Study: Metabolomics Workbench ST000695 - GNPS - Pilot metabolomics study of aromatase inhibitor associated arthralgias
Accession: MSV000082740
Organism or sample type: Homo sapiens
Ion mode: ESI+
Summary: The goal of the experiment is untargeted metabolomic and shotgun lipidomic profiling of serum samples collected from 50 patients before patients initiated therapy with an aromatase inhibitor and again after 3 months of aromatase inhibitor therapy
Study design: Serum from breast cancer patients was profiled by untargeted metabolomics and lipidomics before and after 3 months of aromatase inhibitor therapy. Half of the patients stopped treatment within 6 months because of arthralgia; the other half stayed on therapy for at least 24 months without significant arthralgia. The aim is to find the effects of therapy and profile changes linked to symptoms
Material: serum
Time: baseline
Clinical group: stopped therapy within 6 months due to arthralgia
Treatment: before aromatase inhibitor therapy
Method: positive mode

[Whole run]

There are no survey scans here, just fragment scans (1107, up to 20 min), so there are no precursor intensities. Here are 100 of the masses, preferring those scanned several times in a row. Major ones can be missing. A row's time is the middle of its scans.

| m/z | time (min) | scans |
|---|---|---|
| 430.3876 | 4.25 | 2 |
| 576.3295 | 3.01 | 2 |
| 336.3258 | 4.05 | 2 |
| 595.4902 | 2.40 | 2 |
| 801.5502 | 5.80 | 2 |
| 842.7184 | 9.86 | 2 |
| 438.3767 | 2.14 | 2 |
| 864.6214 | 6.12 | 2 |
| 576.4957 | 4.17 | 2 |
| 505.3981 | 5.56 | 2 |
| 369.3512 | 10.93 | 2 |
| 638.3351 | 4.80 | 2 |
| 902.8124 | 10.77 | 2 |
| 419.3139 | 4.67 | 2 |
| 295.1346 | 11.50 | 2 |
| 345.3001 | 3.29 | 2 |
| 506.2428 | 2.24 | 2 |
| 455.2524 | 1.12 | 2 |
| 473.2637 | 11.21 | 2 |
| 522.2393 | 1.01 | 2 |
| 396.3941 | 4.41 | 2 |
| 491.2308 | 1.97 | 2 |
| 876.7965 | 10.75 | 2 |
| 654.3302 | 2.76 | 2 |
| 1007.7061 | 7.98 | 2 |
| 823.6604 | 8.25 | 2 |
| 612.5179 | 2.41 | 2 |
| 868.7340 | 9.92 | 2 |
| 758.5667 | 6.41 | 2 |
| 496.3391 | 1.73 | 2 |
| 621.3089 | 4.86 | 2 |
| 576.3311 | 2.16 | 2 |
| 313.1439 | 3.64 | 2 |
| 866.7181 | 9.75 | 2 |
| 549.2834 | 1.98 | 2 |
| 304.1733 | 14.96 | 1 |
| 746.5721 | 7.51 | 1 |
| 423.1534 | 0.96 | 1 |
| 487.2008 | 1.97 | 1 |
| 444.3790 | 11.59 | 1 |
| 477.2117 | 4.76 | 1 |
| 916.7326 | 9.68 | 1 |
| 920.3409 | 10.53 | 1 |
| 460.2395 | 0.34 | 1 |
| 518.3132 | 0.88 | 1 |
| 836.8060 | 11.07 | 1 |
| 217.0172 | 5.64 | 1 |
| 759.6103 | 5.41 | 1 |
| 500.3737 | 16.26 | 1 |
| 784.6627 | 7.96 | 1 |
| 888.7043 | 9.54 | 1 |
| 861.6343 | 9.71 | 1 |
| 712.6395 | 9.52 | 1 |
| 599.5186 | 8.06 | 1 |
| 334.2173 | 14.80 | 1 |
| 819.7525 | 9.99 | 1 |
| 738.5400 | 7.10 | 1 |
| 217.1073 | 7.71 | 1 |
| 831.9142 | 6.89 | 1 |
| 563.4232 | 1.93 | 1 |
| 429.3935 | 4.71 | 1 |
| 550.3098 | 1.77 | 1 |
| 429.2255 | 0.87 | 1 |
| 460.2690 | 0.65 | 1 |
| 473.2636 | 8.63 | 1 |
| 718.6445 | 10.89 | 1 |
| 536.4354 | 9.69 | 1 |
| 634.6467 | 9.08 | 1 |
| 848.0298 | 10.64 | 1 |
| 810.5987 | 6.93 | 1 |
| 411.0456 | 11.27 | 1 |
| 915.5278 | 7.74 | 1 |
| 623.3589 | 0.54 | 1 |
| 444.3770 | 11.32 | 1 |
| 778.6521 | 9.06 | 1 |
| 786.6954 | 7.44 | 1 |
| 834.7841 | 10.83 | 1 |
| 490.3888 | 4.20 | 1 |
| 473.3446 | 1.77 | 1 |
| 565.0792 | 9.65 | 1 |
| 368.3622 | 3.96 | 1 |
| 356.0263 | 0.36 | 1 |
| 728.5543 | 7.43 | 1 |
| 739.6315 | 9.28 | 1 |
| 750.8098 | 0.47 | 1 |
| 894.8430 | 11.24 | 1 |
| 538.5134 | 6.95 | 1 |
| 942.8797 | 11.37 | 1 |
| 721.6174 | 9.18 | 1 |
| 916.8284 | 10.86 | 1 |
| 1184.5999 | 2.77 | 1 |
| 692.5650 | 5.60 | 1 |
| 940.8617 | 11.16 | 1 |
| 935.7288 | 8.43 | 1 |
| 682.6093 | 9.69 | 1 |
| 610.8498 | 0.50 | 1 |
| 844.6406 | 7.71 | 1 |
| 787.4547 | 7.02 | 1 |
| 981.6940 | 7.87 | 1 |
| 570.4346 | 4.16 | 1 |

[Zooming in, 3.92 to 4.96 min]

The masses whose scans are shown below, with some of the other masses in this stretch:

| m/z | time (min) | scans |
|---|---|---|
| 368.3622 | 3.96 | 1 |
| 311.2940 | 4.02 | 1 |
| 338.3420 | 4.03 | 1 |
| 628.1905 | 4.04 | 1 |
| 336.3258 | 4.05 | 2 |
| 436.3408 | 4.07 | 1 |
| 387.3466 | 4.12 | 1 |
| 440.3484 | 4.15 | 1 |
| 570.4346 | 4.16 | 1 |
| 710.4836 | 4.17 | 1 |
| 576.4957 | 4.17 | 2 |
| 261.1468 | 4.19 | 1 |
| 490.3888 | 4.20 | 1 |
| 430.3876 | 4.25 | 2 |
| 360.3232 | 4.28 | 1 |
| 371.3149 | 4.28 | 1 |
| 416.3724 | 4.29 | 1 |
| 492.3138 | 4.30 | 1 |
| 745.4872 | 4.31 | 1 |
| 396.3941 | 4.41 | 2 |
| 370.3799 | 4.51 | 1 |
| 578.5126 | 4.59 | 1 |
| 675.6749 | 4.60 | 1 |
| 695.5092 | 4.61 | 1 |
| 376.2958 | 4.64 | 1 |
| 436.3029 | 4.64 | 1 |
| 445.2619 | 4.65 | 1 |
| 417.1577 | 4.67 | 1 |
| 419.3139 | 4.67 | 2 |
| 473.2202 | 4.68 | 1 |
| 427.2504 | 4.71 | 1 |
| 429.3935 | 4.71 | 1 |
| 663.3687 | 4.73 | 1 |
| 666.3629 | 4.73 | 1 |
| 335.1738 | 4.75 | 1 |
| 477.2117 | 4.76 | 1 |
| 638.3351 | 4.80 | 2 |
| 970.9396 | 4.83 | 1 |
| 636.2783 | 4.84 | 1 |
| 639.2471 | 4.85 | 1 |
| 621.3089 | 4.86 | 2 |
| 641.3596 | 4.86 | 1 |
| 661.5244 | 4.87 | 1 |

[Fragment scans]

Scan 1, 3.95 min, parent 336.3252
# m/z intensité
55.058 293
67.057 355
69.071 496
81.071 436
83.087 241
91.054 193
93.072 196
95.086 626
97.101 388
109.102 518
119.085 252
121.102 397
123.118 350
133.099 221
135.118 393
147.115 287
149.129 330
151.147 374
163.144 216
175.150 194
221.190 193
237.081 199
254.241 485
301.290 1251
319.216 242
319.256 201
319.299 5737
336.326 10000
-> The ion is C22H42NO+. Confidence 0.99.
Peaks: 336.326: C22H42NO+ (precursor); 319.299: C22H39O+; 301.290: C22H37+; 135.118: C10H15+; 123.118: C9H15+; 121.102: C9H13+; 119.085: C9H11+; 109.102: C8H13+; 97.101: C7H13+; 95.086: C7H11+; 83.087: C6H11+

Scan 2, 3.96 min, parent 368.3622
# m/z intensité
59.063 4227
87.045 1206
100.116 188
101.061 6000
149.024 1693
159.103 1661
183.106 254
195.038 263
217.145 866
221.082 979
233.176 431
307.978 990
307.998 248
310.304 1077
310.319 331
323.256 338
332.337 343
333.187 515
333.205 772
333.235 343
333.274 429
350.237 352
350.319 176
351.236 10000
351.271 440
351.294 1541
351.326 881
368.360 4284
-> Small ions: 101.061 C5H9O2+, 87.045 C4H7O2+.

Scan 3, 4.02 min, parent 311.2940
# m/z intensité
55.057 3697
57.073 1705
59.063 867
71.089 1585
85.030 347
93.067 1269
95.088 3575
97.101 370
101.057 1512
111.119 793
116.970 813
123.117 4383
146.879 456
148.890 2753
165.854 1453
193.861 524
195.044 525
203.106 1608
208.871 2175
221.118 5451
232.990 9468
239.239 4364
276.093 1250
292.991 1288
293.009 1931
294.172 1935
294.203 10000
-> Ion formula probably C20H39O2+.

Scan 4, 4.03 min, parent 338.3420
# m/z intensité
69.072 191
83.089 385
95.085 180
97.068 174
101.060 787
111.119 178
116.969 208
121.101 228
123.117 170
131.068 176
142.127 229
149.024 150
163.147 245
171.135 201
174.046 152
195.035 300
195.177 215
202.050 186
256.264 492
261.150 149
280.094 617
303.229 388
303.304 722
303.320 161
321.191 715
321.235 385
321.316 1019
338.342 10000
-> Ion formula probably C22H44NO+.

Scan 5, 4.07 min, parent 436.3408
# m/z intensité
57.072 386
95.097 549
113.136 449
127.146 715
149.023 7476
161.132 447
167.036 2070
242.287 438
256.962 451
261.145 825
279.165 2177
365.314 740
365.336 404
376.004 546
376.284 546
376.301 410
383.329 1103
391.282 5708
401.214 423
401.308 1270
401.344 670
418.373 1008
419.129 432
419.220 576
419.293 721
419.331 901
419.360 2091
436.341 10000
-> Likely formula C26H42O4 ([M+NH4]+, ion C26H46NO4+). Confidence 0.87. Class: Benzene and substituted derivatives. A better scan would help confirm this.
Peaks: 436.341: C26H46NO4+ (precursor); 401.308: C26H41O3+; 391.282: C24H39O4+; 376.284: C23H38NO3+; 161.132: C12H17+; 149.023: C8H5O3+

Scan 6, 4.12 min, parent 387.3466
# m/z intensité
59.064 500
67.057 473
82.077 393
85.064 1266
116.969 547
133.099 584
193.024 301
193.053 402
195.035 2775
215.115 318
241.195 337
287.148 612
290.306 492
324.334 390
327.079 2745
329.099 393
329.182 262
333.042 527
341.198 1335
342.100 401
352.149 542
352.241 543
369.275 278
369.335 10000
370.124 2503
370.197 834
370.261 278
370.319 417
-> Formula candidates: C23H47O4+ 0.56. If right, neutral C23H46O4, [M+H]+. Under C23H47O4+: assigned product ions: 369.335 C23H45O3+, 85.064 C5H9O+.

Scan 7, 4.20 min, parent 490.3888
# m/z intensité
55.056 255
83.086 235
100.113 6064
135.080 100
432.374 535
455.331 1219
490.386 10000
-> Likely formula C30H51NO4 ([M+H]+, ion C30H52NO4+). Confidence 0.73.
Peaks: 490.386: C30H52NO4+ (precursor); 100.113: C6H14N+

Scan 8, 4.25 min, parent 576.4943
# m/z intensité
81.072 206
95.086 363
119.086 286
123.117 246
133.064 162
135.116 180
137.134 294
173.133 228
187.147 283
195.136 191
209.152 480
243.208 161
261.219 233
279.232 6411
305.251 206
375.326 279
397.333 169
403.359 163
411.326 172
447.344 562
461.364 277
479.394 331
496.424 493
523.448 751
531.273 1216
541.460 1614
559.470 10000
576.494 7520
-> Likely formula C36H62O4 ([M+NH4]+, ion C36H66NO4+). Confidence 0.97.
Peaks: 576.494: C36H66NO4+ (precursor); 559.470: C36H63O4+; 541.460: C36H61O3+; 523.448: C36H59O2+; 447.344: C28H47O4+; 279.232: C18H31O2+; 209.152: C13H21O2+

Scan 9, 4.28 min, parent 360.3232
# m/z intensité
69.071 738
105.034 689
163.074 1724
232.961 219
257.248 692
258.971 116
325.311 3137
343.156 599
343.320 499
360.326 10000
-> The ion is C22H43NNaO+. This ion alone may not settle the call.

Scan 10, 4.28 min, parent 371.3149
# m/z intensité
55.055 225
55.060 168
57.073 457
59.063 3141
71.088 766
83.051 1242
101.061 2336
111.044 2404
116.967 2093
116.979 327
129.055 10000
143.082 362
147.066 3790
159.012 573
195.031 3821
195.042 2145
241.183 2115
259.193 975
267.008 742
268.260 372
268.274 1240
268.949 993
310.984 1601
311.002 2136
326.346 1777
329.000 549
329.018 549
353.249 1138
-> [M+H]+ of C22H42O4, probably Di(2-ethylhexyl) adipate, CCCCC(CC)COC(=O)CCCCC(=O)OCC(CC)CCCC.

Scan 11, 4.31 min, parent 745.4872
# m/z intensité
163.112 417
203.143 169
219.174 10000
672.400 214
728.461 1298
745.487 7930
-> [M+NH4]+ of C44H61N3O6; best candidate, uncertain: CC(C)(C)c1cc(Cn2c(=O)n(Cc3cc(C(C)(C)C)c(O)c(C(C)(C)C)c3)c(=O)n(Cc3cc(C(C)(C)C)c(O)c(C(C)(C)C)c3)c2=O)ccc1O. Confidence 0.67. Class: Benzene and substituted derivatives.
Chance of each structure for C44H61N3O6 [M+NH4]+: CC(C)(C)c1cc(Cn2c(=O)n(Cc3cc(C(C)(C)C)c(O)c(C(C)(C)C)c3)c(=O)n(Cc3cc(C(C)(C)C)c(O)c(C(C)(C)C)c3)c2=O)ccc1O, p=0.67; not listed, p=0.33
Peaks: 745.487: C44H65N4O6+ (precursor); 728.461: C44H62N3O6+; 219.174: C15H23O+; 163.112: C11H15O+

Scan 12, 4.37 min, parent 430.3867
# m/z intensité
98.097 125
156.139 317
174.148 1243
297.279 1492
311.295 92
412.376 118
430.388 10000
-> Likely formula C25H51NO4 ([M+H]+, ion C25H52NO4+). Confidence 0.98.
Chance of each structure for C25H51NO4 [M+H]+: CCCCCCCCCCCCCCCC(=O)OC(C)CN(CC(C)O)CC(C)O (in silico), p=0.17; not listed, p=0.83
Peaks: 430.388: C25H52NO4+ (precursor); 412.376: C25H50NO3+; 311.295: C20H39O2+; 297.279: C19H37O2+; 174.148: C9H20NO2+; 156.139: C9H18NO+; 98.097: C6H12N+

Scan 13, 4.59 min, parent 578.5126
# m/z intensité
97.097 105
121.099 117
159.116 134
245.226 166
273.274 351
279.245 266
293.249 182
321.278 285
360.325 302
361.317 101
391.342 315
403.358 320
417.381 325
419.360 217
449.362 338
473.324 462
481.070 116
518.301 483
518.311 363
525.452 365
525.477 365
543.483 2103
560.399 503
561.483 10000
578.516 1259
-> Ion formula probably C36H68NO4+. Confidence 0.64.
Peaks: 578.516: C36H68NO4+ (precursor); 561.483: C36H65O4+

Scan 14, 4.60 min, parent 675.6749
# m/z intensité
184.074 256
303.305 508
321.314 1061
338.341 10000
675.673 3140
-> The ion is C44H87N2O2+. Confidence 0.98.
Peaks: 675.673: C44H87N2O2+ (precursor); 338.341: C22H44NO+; 321.314: C22H41O+; 303.305: C22H39+

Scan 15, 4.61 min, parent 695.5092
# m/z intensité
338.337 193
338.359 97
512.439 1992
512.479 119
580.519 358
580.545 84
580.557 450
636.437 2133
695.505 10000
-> [M+Na]+ of SM 32:2;O2, C37H73N2O6P. Confidence 0.93.
Peaks: 695.505: C37H73N2NaO6P+ (precursor); 636.437: C34H64NNaO6P+

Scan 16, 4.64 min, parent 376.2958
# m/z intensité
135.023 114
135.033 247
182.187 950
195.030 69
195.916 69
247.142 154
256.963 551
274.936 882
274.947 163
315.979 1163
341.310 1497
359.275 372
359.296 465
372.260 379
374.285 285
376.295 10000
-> Ion formula probably C22H43KNO+. This ion alone may not settle the call.

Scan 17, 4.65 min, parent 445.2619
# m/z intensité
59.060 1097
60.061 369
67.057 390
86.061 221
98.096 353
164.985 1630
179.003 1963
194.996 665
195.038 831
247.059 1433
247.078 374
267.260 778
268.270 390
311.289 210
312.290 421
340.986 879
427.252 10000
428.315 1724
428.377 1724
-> Precursor loses H2O to 427.252. Small ions: 59.060 C2H7N2+.

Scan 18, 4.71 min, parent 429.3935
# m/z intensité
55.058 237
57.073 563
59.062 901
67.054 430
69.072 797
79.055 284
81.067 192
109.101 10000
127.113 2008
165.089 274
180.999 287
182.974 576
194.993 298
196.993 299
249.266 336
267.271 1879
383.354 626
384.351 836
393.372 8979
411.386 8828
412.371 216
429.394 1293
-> Likely formula C26H52O4 ([M+H]+, ion C26H53O4+). Confidence 0.98.
Peaks: 429.394: C26H53O4+ (precursor); 411.386: C26H51O3+; 393.372: C26H49O2+; 383.354: C24H47O3+; 109.101: C8H13+; 67.054: C5H7+

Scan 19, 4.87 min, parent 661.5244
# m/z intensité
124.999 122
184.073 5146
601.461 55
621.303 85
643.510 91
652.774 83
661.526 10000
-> SM 31:1;O2, C36H73N2O6P, [M+H]+; sphingomyelin by its class-specific fragments.
Peaks: 661.526: C36H74N2O6P+ (precursor); 184.073: C5H15NO4P+

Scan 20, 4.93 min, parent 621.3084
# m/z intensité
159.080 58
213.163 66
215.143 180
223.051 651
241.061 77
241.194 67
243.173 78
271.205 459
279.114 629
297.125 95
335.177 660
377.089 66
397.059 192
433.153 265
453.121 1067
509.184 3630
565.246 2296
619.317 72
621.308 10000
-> Likely formula C33H50O7P2 ([M+H]+, ion C33H51O7P2+). Confidence 0.94. Class: Benzene and substituted derivatives.
Peaks: 621.308: C33H51O7P2+ (precursor); 565.246: C29H43O7P2+; 509.184: C25H35O7P2+; 453.121: C21H27O7P2+; 433.153: C19H31O7P2+; 397.059: C17H19O7P2+; 271.205: C19H27O+; 223.051: C11H12O3P+; 215.143: C15H19O+

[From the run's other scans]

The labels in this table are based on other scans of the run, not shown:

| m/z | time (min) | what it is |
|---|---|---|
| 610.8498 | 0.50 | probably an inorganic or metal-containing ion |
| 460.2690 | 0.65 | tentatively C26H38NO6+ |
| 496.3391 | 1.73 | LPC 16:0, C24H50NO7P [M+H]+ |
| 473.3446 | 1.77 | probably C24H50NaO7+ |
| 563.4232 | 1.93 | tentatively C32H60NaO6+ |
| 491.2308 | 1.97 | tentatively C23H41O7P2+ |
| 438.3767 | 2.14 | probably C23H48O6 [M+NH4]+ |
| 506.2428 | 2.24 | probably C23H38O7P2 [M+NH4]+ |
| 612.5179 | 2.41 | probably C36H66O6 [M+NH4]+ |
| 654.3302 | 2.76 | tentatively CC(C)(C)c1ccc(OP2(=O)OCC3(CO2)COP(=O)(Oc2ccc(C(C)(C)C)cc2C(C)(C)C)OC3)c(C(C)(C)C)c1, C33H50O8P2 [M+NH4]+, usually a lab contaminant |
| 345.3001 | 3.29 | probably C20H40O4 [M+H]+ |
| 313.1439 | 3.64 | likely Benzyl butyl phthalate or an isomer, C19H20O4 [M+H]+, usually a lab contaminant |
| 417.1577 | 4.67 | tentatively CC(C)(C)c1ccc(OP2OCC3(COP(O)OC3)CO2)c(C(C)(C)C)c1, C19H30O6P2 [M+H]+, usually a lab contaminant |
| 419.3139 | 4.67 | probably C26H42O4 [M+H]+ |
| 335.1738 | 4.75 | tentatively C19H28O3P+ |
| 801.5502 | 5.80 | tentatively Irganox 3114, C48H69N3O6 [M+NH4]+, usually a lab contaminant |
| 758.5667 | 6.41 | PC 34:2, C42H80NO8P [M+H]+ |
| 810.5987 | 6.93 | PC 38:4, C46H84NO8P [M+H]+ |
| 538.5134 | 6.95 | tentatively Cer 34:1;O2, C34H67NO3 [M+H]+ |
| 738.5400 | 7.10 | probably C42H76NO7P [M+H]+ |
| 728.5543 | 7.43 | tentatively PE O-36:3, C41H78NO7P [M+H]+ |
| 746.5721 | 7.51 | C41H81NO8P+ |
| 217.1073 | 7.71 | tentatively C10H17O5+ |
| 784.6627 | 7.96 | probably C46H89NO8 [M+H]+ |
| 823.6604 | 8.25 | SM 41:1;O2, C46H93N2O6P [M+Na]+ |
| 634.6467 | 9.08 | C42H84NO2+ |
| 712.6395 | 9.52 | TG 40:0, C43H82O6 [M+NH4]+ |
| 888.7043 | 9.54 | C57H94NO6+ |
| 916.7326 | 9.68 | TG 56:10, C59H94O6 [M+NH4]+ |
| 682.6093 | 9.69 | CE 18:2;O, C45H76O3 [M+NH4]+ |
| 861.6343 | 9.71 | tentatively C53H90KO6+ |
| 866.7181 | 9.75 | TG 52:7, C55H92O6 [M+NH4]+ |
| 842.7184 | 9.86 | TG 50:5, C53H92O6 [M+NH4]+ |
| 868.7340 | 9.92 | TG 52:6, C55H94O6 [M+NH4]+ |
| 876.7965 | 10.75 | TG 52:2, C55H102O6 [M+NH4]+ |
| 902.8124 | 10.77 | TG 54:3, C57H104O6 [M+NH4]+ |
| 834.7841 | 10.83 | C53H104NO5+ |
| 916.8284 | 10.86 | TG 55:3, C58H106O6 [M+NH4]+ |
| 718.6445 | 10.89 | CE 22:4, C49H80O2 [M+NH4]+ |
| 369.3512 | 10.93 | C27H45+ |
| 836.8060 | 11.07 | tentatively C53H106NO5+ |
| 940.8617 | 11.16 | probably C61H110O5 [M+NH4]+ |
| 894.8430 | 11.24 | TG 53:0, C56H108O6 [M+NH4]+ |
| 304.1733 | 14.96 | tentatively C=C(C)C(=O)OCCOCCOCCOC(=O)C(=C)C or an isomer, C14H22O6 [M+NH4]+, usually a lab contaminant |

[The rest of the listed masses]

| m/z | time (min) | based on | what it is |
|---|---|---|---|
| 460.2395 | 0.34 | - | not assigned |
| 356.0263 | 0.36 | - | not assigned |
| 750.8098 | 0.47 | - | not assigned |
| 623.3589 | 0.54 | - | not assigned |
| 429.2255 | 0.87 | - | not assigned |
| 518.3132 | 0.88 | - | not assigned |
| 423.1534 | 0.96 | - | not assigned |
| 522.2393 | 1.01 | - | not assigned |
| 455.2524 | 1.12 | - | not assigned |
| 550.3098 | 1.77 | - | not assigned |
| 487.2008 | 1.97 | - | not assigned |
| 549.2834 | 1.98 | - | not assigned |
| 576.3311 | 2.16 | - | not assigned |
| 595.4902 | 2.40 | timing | probably [M+H]+ of the molecule that gives 612.5179 (C36H66O6) |
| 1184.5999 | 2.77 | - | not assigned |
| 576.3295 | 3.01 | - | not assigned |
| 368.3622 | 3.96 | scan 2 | not assigned |
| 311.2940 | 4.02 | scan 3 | tentatively C20H39O2+ |
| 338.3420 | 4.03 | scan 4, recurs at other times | tentatively C22H44NO+ (perhaps background, or a peak's tail) |
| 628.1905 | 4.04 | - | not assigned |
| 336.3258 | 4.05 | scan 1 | C22H42NO+ |
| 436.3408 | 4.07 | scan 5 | probably C26H42O4 [M+NH4]+ |
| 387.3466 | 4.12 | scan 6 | not assigned |
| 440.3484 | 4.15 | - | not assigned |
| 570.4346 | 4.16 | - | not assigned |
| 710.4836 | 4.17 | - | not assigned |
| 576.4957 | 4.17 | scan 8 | probably C36H62O4 [M+NH4]+ |
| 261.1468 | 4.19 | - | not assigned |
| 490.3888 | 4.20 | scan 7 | probably C30H51NO4 [M+H]+ |
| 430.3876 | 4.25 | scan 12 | probably C25H51NO4 [M+H]+ |
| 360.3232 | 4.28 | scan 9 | probably C22H43NNaO+ |
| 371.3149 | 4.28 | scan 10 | likely Di(2-ethylhexyl) adipate, C22H42O4 [M+H]+, usually a lab contaminant |
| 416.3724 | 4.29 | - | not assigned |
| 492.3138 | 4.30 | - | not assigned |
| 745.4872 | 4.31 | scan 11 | tentatively CC(C)(C)c1cc(Cn2c(=O)n(Cc3cc(C(C)(C)C)c(O)c(C(C)(C)C)c3)c(=O)n(Cc3cc(C(C)(C)C)c(O)c(C(C)(C)C)c3)c2=O)ccc1O, C44H61N3O6 [M+NH4]+, usually a lab contaminant |
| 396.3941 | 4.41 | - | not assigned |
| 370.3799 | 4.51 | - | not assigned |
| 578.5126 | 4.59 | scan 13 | tentatively C36H68NO4+ |
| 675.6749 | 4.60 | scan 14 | C44H87N2O2+ |
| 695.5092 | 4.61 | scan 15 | SM 32:2;O2, C37H73N2O6P [M+Na]+ |
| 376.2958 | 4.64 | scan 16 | tentatively C22H43KNO+ |
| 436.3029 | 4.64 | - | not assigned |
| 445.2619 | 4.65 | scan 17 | not assigned |
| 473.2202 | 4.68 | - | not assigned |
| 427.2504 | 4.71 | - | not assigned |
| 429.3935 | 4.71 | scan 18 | probably C26H52O4 [M+H]+ |
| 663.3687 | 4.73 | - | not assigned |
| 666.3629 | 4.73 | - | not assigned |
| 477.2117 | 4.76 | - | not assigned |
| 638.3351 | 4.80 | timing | probably [M+NH4]+ of the molecule that gives 621.3089 (C33H50O7P2) |
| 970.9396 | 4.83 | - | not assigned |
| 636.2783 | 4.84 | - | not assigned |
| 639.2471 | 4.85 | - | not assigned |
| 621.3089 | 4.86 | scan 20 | probably C33H50O7P2 [M+H]+ |
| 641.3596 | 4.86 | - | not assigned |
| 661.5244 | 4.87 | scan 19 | SM 31:1;O2, C36H73N2O6P [M+H]+ |
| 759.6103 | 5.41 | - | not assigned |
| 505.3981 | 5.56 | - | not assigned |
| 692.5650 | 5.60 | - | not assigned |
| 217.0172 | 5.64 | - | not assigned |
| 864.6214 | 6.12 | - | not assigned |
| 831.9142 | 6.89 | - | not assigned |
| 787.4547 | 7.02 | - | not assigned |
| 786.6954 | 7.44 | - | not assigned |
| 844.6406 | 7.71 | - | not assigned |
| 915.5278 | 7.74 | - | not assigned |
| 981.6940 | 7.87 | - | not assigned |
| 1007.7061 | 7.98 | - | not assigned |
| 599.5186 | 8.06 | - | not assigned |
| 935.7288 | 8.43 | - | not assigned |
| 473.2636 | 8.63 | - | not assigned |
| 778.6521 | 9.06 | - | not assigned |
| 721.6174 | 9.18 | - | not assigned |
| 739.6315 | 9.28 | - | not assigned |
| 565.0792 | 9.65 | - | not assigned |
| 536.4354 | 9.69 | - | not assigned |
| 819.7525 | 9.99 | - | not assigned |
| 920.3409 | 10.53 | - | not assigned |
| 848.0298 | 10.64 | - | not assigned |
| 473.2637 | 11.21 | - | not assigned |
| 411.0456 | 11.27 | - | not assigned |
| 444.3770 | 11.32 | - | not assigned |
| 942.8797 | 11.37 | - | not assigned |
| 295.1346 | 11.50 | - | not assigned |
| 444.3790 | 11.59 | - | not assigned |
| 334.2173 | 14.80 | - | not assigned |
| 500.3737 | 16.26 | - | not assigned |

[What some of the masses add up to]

- At 2.41 min, 2 masses probably come from one molecule, C36H66O6: 612.5179 [M+NH4]+ and 595.4902 [M+H]+.
- At 4.86 min, 2 masses probably come from one molecule, C33H50O7P2: 621.3089 [M+H]+ and 638.3351 [M+NH4]+.